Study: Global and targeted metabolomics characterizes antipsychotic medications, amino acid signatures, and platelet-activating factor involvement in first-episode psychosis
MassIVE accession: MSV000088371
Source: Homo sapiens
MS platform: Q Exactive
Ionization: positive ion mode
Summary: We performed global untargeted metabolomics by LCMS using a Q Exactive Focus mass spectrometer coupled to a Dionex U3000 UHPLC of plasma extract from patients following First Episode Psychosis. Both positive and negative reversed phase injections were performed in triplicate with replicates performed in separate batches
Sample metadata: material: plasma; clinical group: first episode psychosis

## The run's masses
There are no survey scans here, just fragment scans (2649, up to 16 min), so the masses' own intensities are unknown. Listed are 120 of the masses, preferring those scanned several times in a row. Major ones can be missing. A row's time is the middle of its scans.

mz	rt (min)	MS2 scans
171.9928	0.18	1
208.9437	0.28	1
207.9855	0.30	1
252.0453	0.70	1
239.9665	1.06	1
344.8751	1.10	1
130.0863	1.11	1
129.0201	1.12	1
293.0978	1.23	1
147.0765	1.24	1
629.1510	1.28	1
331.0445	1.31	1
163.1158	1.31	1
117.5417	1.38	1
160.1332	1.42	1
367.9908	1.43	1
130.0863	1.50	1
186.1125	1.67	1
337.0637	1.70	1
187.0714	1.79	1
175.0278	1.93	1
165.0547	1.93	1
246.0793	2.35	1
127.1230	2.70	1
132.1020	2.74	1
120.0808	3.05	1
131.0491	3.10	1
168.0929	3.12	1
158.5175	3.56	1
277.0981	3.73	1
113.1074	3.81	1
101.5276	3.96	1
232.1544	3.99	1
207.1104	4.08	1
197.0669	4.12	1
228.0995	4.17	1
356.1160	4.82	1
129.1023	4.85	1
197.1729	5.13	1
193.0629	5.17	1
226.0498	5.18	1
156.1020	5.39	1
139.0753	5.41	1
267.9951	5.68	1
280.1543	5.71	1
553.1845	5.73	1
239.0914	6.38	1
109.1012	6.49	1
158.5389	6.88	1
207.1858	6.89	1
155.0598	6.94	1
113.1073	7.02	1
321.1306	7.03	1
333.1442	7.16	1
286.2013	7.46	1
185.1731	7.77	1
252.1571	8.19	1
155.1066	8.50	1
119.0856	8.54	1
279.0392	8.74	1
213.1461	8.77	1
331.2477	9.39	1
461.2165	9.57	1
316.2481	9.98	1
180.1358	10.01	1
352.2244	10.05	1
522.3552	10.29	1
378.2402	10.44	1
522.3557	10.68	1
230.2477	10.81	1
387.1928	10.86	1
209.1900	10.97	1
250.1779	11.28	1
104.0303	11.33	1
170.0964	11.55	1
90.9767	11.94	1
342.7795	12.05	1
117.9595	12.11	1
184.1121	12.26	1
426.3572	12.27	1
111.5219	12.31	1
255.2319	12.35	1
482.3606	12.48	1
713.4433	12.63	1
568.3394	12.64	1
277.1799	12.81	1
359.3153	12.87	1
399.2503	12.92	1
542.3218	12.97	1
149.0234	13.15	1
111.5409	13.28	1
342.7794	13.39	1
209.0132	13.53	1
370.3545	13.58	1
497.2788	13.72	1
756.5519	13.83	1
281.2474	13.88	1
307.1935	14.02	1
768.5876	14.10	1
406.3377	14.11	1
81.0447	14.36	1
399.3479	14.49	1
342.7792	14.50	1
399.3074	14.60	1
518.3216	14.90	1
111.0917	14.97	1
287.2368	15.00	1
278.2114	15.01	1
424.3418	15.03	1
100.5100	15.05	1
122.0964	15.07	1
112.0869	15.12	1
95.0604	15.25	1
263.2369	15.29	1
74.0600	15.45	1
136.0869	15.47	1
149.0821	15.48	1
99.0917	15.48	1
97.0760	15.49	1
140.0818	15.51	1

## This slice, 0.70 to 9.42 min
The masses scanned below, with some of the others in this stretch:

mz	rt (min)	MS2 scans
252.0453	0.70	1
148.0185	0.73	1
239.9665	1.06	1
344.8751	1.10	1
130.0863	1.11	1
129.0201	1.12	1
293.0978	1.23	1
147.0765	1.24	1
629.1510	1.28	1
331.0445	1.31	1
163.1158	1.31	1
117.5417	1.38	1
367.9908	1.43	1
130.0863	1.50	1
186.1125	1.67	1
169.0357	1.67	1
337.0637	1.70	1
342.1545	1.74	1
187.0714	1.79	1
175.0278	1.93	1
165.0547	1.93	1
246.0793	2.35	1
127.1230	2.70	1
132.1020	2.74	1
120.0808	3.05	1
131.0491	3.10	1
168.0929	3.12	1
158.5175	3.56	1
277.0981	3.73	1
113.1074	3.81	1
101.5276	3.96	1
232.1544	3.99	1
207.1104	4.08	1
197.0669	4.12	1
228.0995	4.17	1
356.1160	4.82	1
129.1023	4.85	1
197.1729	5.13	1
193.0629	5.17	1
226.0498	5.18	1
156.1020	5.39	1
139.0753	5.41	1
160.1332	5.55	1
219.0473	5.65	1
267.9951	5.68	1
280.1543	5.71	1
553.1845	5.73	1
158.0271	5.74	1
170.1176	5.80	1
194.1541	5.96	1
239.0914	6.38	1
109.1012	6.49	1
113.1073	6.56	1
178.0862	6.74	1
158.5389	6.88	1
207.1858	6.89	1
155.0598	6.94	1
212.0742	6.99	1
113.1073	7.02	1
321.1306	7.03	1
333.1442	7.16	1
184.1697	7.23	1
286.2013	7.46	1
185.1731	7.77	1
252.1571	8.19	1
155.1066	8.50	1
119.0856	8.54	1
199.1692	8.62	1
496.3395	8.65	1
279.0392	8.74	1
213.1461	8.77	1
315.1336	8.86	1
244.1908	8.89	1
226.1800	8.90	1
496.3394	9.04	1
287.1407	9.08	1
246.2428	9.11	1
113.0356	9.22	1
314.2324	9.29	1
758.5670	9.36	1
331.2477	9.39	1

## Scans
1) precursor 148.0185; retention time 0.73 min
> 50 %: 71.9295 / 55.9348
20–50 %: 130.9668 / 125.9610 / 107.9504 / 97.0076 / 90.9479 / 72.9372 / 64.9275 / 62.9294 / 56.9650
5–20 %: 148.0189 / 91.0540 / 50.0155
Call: Likely inorganic or metal-containing ion.

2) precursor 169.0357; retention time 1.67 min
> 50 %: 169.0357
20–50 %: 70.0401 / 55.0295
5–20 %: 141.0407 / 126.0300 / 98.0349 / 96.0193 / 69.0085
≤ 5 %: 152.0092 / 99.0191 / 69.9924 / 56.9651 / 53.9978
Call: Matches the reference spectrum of Uric acid. Formula C5H4N4O3, ion [M+H]+, structure O=c1[nH]c(=O)c2[nH]c(=O)[nH]c2[nH]1. (Organoheterocyclic compounds / Imidazopyrimidines).
Fragment ions: 55.0295 = C2H3N2+ | 69.0085 = C2HN2O+ | 69.9924 = C2NO2+ (C3H5N3O lost) | 96.0193 = C3H2N3O+ (C2H3NO2 lost) | 98.0349 = C3H4N3O+ (C2HNO2 lost) | 99.0191 = C3H3N2O2+ (C2H2N2O lost) | 126.0300 = C4H4N3O2+ (HNCO lost) | 141.0407 = C4H5N4O2+ (CO lost) | 169.0357 = precursor

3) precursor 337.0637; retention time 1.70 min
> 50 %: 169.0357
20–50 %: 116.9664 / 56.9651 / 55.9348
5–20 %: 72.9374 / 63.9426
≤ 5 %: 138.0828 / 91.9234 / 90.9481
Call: Elutes with scan 2, and the two masses fit one molecule, C5H4N4O3, as [M+H]+ there and [2M+H]+ here. Without that clue: Likely inorganic or metal-containing ion.

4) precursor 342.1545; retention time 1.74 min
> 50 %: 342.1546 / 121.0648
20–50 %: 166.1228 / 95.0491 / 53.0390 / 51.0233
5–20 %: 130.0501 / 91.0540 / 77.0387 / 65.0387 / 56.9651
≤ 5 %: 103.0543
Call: C16H24NO7+; most likely C16H23NO7 as [M+H]+. No structure assigned. Likely class: Organooxygen compounds.
Fragment ions: 51.0233 = C4H3+ | 53.0390 = C4H5+ | 65.0387 = C5H5+ | 77.0387 = C6H5+ | 91.0540 = C7H7+ | 95.0491 = C6H7O+ | 103.0543 = C8H7+ | 121.0648 = C8H9O+ | 130.0501 = C5H8NO3+ | 166.1228 = C10H16NO+ | 342.1546 = precursor
Chance of each structure for C16H23NO7 [M+H]+: CN(C)CCc1ccc(OC2OC(C(=O)O)C(O)C(O)C2O)cc1 (in silico): 0.19 | none of these: 0.81

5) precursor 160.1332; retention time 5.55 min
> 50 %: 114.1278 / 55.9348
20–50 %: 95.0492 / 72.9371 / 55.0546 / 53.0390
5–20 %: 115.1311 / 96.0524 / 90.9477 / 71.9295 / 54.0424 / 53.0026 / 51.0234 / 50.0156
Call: Ion formula C8H18NO2+; adduct and structure open. Likely class: Carboxylic acids and derivatives.
Fragment ions: 50.0156 = C4H2+• | 51.0234 = C4H3+ | 53.0026 = C3HO+ | 53.0390 = C4H5+ | 55.0546 = C4H7+ | 114.1278 = C7H16N+ (CH2O2 lost)

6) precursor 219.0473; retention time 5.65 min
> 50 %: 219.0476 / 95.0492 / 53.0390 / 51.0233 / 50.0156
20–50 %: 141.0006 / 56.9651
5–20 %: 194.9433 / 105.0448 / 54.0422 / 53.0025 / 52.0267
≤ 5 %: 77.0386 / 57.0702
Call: Best structure, with high confidence: Diphenylsulfone, O=S(=O)(c1ccccc1)c1ccccc1 (C12H10O2S, [M+H]+). Likely class: Benzene and substituted derivatives.
Fragment ions: 50.0156 = C4H2+• | 51.0233 = C4H3+ | 53.0025 = C3HO+ | 53.0390 = C4H5+ | 77.0386 = C6H5+ phenyl | 95.0492 = C6H7O+ | 141.0006 = C6H5O2S+ (piece *S(=O)(=O)c1ccccc1) | 219.0476 = precursor
Chance of each structure for C12H10O2S [M+H]+: Diphenylsulfone, O=S(=O)(c1ccccc1)c1ccccc1: 0.93 | none of these: 0.07

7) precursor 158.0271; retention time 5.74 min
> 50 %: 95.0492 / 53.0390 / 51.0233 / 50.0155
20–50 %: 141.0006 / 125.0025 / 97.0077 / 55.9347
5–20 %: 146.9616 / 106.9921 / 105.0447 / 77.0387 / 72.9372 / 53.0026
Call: Formula C6H7NO2S, ion [M+H]+. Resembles Benzenesulfonamide (N=S(=O)(O)c1ccccc1) but not peak for peak; possibly an isomer.
Fragment ions: 50.0155 = C4H2+• | 51.0233 = C4H3+ | 53.0390 = C4H5+ | 77.0387 = C6H5+ (H3NO2S lost) | 95.0492 = C6H7O+ (HNOS lost)

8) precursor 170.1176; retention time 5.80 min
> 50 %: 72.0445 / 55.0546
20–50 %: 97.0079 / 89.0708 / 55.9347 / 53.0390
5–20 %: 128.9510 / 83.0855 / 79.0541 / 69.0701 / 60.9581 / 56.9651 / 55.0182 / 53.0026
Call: Ion formula C9H16NO2+; adduct and structure open.
Fragment ions: 53.0026 = C3HO+ | 53.0390 = C4H5+ | 55.0182 = C3H3O+ | 55.0546 = C4H7+ | 69.0701 = C5H9+ | 72.0445 = C3H6NO+ (C6H10O lost) | 79.0541 = C6H7+ (C3H9NO2 lost) | 83.0855 = C6H11+ (C3H5NO2 lost)

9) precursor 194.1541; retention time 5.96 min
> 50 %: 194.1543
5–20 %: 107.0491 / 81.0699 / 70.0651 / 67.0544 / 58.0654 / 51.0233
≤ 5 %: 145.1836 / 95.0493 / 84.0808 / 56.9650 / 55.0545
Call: Ion formula C12H20NO+; adduct and structure open.
Fragment ions: 51.0233 = C4H3+ | 55.0545 = C4H7+ | 58.0654 = C3H8N+ | 67.0544 = C5H7+ | 70.0651 = C4H8N+ | 81.0699 = C6H9+ | 84.0808 = C5H10N+ | 95.0493 = C6H7O+ (C6H13N lost) | 107.0491 = C7H7O+ (C5H13N lost) | 194.1543 = precursor

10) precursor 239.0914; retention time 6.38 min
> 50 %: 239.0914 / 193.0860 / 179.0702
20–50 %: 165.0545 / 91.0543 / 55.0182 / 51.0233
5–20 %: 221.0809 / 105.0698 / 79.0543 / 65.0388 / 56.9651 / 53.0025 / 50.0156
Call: C12H15O5+; most likely C12H14O5 as [M+H]+. No structure assigned.
Fragment ions: 51.0233 = C4H3+ | 53.0025 = C3HO+ | 55.0182 = C3H3O+ | 65.0388 = C5H5+ | 79.0543 = C6H7+ | 91.0543 = C7H7+ | 105.0698 = C8H9+ | 165.0545 = C9H9O3+ (C3H6O2 lost) | 179.0702 = C10H11O3+ (C2H4O2 lost) | 193.0860 = C11H13O3+ (CH2O2 lost) | 221.0809 = C12H13O4+ (H2O lost) | 239.0914 = precursor
Chance of each structure for C12H14O5 [M+H]+: 3-carboxy-4-methyl-5-propylene-2-furanpropanoic acid, CC=Cc1oc(CCC(=O)O)c(C(=O)O)c1C: 0.25 | 3,4-dimethyl-5-carboxyethyl-2-furanacrylic acid, Cc1c(C=CC(=O)O)oc(CCC(=O)O)c1C: 0.03 | none of these: 0.72

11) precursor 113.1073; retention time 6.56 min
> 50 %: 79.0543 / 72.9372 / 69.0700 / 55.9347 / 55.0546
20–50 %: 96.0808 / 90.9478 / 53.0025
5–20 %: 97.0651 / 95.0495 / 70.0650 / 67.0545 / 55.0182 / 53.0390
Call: Ion formula C6H13N2+; adduct and structure open. Much of the strong signal is not assigned to this ion.

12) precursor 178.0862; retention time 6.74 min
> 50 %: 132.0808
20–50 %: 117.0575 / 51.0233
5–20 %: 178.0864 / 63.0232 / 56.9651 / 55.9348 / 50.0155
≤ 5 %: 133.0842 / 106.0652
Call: C10H12NO2+; most likely C10H11NO2 as [M+H]+. No structure assigned.
Fragment ions: 50.0155 = C4H2+• | 51.0233 = C4H3+ | 63.0232 = C5H3+ | 106.0652 = C7H8N+ (C3H4O2 lost) | 117.0575 = C8H7N+• | 132.0808 = C9H10N+ (CH2O2 lost) | 178.0864 = precursor

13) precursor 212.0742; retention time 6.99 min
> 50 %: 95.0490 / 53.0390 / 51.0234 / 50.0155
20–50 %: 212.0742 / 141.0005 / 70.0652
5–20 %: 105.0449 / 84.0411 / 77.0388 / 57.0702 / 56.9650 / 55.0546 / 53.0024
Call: Ion formula probably C10H14NO2S+.
Fragment ions: 50.0155 = C4H2+• | 51.0234 = C4H3+ | 53.0024 = C3HO+ | 53.0390 = C4H5+ | 55.0546 = C4H7+ | 57.0702 = C4H9+ | 70.0652 = C4H8N+ | 77.0388 = C6H5+ | 95.0490 = C6H7O+ | 141.0005 = C6H5O2S+ (C4H9N lost) | 212.0742 = precursor
Chance of each structure for C10H13NO2S [M+H]+: 1-(benzenesulfonyl)pyrrolidine, O=S(=O)(c1ccccc1)N1CCCC1: 0.44 | none of these: 0.56

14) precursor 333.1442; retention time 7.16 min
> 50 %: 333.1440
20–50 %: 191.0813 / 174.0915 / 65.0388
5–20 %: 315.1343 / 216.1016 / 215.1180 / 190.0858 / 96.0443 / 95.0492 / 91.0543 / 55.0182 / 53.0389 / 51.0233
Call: Ion formula C17H21N2O5+; adduct and structure open.
Fragment ions: 51.0233 = C4H3+ | 53.0389 = C4H5+ | 55.0182 = C3H3O+ | 65.0388 = C5H5+ | 91.0543 = C7H7+ | 95.0492 = C6H7O+ | 96.0443 = C5H6NO+ | 174.0915 = C11H12NO+ | 190.0858 = C11H12NO2+ | 191.0813 = C10H11N2O2+ | 215.1180 = C13H15N2O+ | 216.1016 = C13H14NO2+ | 315.1343 = C17H19N2O4+ (H2O lost) | 333.1440 = precursor
Chance of each structure for C17H20N2O5 [M+H]+: Cc1ccc2c(c1)N1C(=O)OCC1CCN(C(=O)CCC(=O)O)C2: 0.15 | none of these: 0.85

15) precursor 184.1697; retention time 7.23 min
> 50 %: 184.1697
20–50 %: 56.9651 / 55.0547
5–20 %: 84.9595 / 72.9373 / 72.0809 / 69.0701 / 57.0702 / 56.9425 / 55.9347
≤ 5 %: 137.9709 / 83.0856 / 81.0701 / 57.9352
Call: Ion formula C11H22NO+; adduct and structure open.
Fragment ions: 55.0547 = C4H7+ | 57.0702 = C4H9+ | 69.0701 = C5H9+ | 72.0809 = C4H10N+ | 81.0701 = C6H9+ | 83.0856 = C6H11+ | 184.1697 = precursor
Chance of each structure: azacyclododecan-2-one, O=C1CCCCCCCCCCN1 as [M+H]+: 0.12 | 11-aminoundecanoicacid, NCCCCCCCCCCC(=O)O as [M+H-H2O]+: 0.04 | none of these: 0.84

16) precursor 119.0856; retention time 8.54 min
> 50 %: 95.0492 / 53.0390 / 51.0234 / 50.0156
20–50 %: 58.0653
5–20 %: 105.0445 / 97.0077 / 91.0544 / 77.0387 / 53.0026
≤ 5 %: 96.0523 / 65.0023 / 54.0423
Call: Ion formula C9H11+; adduct and structure open.
Fragment ions: 50.0156 = C4H2+• | 51.0234 = C4H3+ (C5H8 lost) | 53.0390 = C4H5+ (C5H6 lost) | 77.0387 = C6H5+ (C3H6 lost) | 91.0544 = C7H7+ (C2H4 lost)

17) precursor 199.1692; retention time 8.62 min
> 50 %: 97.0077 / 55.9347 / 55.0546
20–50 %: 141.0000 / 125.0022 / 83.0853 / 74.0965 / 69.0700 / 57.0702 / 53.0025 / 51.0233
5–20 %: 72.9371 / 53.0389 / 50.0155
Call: Ion formula C12H23O2+; adduct and structure open.
Fragment ions: 50.0155 = C4H2+• | 51.0233 = C4H3+ | 53.0025 = C3HO+ | 53.0389 = C4H5+ | 55.0546 = C4H7+ | 57.0702 = C4H9+ | 69.0700 = C5H9+ | 83.0853 = C6H11+
Chance of each structure for C12H22O2 [M+H]+: Citronellyl acetate, CC(=O)OCCC(C)CCC=C(C)C: 0.28 | Citronellyloxyacetaldehyde, CC(C)=CCCC(C)CCOCC=O: 0.09 | Menthyl acetate, CC(=O)OC1CC(C)CCC1C(C)C: 0.09 | 4-Decenyl acetate, CCCCCC=CCCCOC(C)=O: 0.06 | none of these: 0.48

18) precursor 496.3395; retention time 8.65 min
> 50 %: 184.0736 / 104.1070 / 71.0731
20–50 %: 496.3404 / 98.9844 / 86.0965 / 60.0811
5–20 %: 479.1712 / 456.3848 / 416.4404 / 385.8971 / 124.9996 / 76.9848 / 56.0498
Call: [M+H]+ of LPC 16:0, C24H50NO7P (rule-based lipid annotation).
Fragment ions: 56.0498 = C3H6N+ | 60.0811 = C3H10N+ | 86.0965 = C5H12N+ | 98.9844 = H4O4P+ | 104.1070 = C5H14NO+ | 124.9996 = C2H6O4P+ | 184.0736 = C5H15NO4P+ | 496.3404 = precursor

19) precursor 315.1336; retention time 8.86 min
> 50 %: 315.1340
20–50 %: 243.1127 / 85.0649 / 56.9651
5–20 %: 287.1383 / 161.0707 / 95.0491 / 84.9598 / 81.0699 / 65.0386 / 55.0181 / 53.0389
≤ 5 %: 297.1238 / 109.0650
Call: Ion formula C17H19N2O4+; adduct and structure open.
Fragment ions: 53.0389 = C4H5+ | 55.0181 = C3H3O+ | 65.0386 = C5H5+ | 81.0699 = C6H9+ | 85.0649 = C5H9O+ | 95.0491 = C6H7O+ | 109.0650 = C7H9O+ | 161.0707 = C9H9N2O+ | 243.1127 = C14H15N2O2+ (C3H4O2 lost) | 287.1383 = C16H19N2O3+ (CO lost) | 297.1238 = C17H17N2O3+ (H2O lost) | 315.1340 = precursor

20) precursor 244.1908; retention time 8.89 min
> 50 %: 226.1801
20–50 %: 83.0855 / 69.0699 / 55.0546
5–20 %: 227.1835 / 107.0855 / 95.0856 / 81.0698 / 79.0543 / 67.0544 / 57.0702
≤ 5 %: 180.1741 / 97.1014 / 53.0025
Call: C13H26NO3+; most likely C13H25NO3 as [M+H]+. No structure assigned.
Fragment ions: 53.0025 = C3HO+ | 55.0546 = C4H7+ | 57.0702 = C4H9+ | 67.0544 = C5H7+ | 69.0699 = C5H9+ | 79.0543 = C6H7+ | 81.0698 = C6H9+ | 83.0855 = C6H11+ | 95.0856 = C7H11+ | 97.1014 = C7H13+ | 107.0855 = C8H11+ | 180.1741 = C12H22N+ (CH2O2 + H2O lost) | 226.1801 = C13H24NO2+ (H2O lost)

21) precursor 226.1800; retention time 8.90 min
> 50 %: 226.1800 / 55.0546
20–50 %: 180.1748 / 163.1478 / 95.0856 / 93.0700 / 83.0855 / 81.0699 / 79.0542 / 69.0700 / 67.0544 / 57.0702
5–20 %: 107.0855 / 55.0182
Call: Comes out with scan 20, and the two masses fit one molecule, C13H25NO3, as [M+H]+ there and [M+H-H2O]+ here. The ion is then C13H24NO2+.
Fragment ions: 55.0182 = C3H3O+ | 55.0546 = C4H7+ | 57.0702 = C4H9+ | 67.0544 = C5H7+ | 69.0700 = C5H9+ | 79.0542 = C6H7+ | 81.0699 = C6H9+ | 83.0855 = C6H11+ | 93.0700 = C7H9+ | 95.0856 = C7H11+ | 107.0855 = C8H11+ | 163.1478 = C12H19+ (CH5NO2 lost) | 180.1748 = C12H22N+ (CH2O2 lost) | 226.1800 = precursor

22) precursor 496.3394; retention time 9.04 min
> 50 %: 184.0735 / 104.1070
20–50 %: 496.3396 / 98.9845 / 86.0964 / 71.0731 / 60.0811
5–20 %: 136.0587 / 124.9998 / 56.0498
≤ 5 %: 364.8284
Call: [M+H]+ of LPC 16:0, C24H50NO7P (rule-based lipid annotation).
Fragment ions: 56.0498 = C3H6N+ | 60.0811 = C3H10N+ | 86.0964 = C5H12N+ | 98.9845 = H4O4P+ | 104.1070 = C5H14NO+ | 124.9998 = C2H6O4P+ | 184.0735 = C5H15NO4P+ | 496.3396 = precursor

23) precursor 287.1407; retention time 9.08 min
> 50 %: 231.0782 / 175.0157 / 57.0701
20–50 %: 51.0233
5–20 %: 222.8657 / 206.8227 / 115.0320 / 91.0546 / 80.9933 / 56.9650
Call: C14H24O4P+; most likely C14H23O4P as [M+H]+. No structure assigned.
Fragment ions: 51.0233 = C4H3+ | 57.0701 = C4H9+ | 91.0546 = C7H7+ | 175.0157 = C6H8O4P+ | 231.0782 = C10H16O4P+ (C4H8 lost)
Chance of each structure for C14H23O4P [M+H]+: (2,4-ditert-butylphenyl) dihydrogen phosphate, CC(C)(C)c1ccc(OP(=O)(O)O)c(C(C)(C)C)c1: 0.33 | (3,5-ditert-butylphenyl) dihydrogen phosphate, CC(C)(C)c1cc(OP(=O)(O)O)cc(C(C)(C)C)c1: 0.05 | none of these: 0.62

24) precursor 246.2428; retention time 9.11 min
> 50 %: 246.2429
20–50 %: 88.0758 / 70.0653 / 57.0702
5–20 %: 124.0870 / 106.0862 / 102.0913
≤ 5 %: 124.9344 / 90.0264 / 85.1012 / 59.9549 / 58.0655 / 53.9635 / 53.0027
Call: Ion formula C14H32NO2+; adduct and structure open.
Fragment ions: 57.0702 = C4H9+ | 85.1012 = C6H13+ | 246.2429 = precursor

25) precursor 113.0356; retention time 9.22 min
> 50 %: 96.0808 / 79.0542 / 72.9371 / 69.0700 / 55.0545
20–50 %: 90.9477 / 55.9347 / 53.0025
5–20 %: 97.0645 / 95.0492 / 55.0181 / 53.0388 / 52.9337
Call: Fragments with one fitting formula: 55.0181 C3H3O+.

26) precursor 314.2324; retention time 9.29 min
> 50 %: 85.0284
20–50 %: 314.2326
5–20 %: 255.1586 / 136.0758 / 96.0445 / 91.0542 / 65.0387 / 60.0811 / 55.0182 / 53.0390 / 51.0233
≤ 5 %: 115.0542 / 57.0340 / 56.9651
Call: CAR 10:1, C17H31NO4, [M+H]+; acylcarnitine by its class-specific fragments.
Fragment ions: 51.0233 = C4H3+ | 53.0390 = C4H5+ | 55.0182 = C3H3O+ | 57.0340 = C3H5O+ | 60.0811 = C3H10N+ | 65.0387 = C5H5+ | 85.0284 = C4H5O2+ | 91.0542 = C7H7+ | 96.0445 = C5H6NO+ | 115.0542 = C9H7+ | 136.0758 = C8H10NO+ | 255.1586 = C14H23O4+ (C3H9N lost) | 314.2326 = precursor

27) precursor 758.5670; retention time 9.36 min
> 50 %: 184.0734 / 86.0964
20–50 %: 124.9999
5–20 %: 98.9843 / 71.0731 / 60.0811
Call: Lipid: PC 34:2 (C42H80NO8P, [M+H]+).
Fragment ions: 60.0811 = C3H10N+ | 86.0964 = C5H12N+ | 98.9843 = H4O4P+ | 124.9999 = C2H6O4P+ | 184.0734 = C5H15NO4P+

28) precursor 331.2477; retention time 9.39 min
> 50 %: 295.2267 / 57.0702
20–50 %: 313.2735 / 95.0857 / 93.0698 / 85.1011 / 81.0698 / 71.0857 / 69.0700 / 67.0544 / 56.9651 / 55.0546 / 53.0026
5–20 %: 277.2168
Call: C18H35O5+; most likely C18H34O5 as [M+H]+. No structure assigned.
Fragment ions: 53.0026 = C3HO+ | 55.0546 = C4H7+ | 57.0702 = C4H9+ | 67.0544 = C5H7+ | 69.0700 = C5H9+ | 71.0857 = C5H11+ | 81.0698 = C6H9+ | 85.1011 = C6H13+ | 93.0698 = C7H9+ | 95.0857 = C7H11+ | 277.2168 = C18H29O2+ (3 H2O lost) | 295.2267 = C18H31O3+ (2 H2O lost)

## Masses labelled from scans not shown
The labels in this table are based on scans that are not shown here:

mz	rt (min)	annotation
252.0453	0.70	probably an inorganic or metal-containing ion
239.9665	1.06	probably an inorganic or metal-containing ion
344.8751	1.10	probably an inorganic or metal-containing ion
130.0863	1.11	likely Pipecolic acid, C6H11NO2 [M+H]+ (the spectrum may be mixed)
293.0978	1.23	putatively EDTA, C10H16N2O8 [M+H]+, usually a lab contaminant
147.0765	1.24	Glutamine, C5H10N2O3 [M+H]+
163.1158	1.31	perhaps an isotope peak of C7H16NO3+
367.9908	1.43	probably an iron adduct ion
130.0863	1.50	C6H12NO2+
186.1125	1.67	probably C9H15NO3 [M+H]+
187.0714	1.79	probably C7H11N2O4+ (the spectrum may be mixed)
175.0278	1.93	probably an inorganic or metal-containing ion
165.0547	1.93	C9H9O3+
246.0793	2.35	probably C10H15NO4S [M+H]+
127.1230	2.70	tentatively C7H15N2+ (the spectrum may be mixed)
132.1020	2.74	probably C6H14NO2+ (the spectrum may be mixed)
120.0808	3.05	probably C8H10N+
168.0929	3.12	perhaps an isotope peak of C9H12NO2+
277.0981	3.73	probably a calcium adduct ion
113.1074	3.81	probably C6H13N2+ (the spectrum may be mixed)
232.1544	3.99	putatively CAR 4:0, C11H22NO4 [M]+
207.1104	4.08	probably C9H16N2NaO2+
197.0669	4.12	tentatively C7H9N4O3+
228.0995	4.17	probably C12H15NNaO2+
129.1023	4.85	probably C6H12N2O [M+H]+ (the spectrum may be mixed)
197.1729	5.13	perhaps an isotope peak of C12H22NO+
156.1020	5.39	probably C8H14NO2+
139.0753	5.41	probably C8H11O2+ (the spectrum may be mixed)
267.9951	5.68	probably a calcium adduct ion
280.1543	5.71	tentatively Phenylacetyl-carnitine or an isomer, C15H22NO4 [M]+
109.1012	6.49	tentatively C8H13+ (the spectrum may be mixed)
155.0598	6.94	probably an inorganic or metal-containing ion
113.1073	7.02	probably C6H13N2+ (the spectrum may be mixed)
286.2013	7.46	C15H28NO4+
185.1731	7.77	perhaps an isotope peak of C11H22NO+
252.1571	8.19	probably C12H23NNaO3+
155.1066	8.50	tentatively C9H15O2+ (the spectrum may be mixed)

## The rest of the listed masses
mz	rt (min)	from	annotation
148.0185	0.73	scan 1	probably an inorganic or metal-containing ion
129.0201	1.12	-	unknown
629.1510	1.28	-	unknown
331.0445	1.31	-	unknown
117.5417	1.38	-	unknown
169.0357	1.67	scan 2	putatively Uric acid, C5H4N4O3 [M+H]+
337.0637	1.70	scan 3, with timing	probably [2M+H]+ of the molecule that gives 169.0357 (putatively Uric acid)
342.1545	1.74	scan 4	probably C16H23NO7 [M+H]+
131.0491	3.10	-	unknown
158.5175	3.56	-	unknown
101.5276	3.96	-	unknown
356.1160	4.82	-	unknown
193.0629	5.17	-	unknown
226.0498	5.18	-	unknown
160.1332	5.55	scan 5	C8H18NO2+
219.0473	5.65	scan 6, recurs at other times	Diphenylsulfone, C12H10O2S [M+H]+, usually a lab contaminant (perhaps background, or a peak's tail)
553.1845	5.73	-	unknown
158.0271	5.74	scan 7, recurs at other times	tentatively Benzenesulfonamide or an isomer, C6H7NO2S [M+H]+ (perhaps background, or a peak's tail)
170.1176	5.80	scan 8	C9H16NO2+
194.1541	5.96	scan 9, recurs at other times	C12H20NO+ (perhaps background, or a peak's tail)
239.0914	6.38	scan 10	probably C12H14O5 [M+H]+
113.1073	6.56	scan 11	probably C6H13N2+ (the spectrum may be mixed)
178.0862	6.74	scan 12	probably C10H11NO2 [M+H]+
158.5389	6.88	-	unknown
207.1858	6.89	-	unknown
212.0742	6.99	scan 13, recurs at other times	tentatively C10H14NO2S+ (perhaps background, or a peak's tail)
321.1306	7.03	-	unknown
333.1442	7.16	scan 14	C17H21N2O5+
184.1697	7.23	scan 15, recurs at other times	C11H22NO+ (perhaps background, or a peak's tail)
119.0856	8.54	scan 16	C9H11+
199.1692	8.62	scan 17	C12H23O2+
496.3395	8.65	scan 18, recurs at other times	LPC 16:0, C24H50NO7P [M+H]+ (perhaps background, or a peak's tail)
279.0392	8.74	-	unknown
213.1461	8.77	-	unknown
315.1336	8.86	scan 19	C17H19N2O4+
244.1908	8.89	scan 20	probably C13H25NO3 [M+H]+
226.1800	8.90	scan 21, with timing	probably [M+H-H2O]+ of the molecule that gives 244.1908 (C13H25NO3)
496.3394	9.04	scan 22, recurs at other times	LPC 16:0, C24H50NO7P [M+H]+ (perhaps background, or a peak's tail)
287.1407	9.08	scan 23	probably C14H23O4P [M+H]+
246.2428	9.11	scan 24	C14H32NO2+
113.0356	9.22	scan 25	unknown
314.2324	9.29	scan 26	CAR 10:1, C17H31NO4 [M+H]+
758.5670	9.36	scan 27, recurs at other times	PC 34:2, C42H80NO8P [M+H]+ (perhaps background, or a peak's tail)
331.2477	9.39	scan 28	probably C18H34O5 [M+H]+

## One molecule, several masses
- At 1.67 min, 2 masses probably come from one molecule, putatively Uric acid (C5H4N4O3): 169.0357 [M+H]+ and 337.0637 [2M+H]+.
- At 8.89 min, 2 masses probably come from one molecule, C13H25NO3: 244.1908 [M+H]+ and 226.1800 [M+H-H2O]+.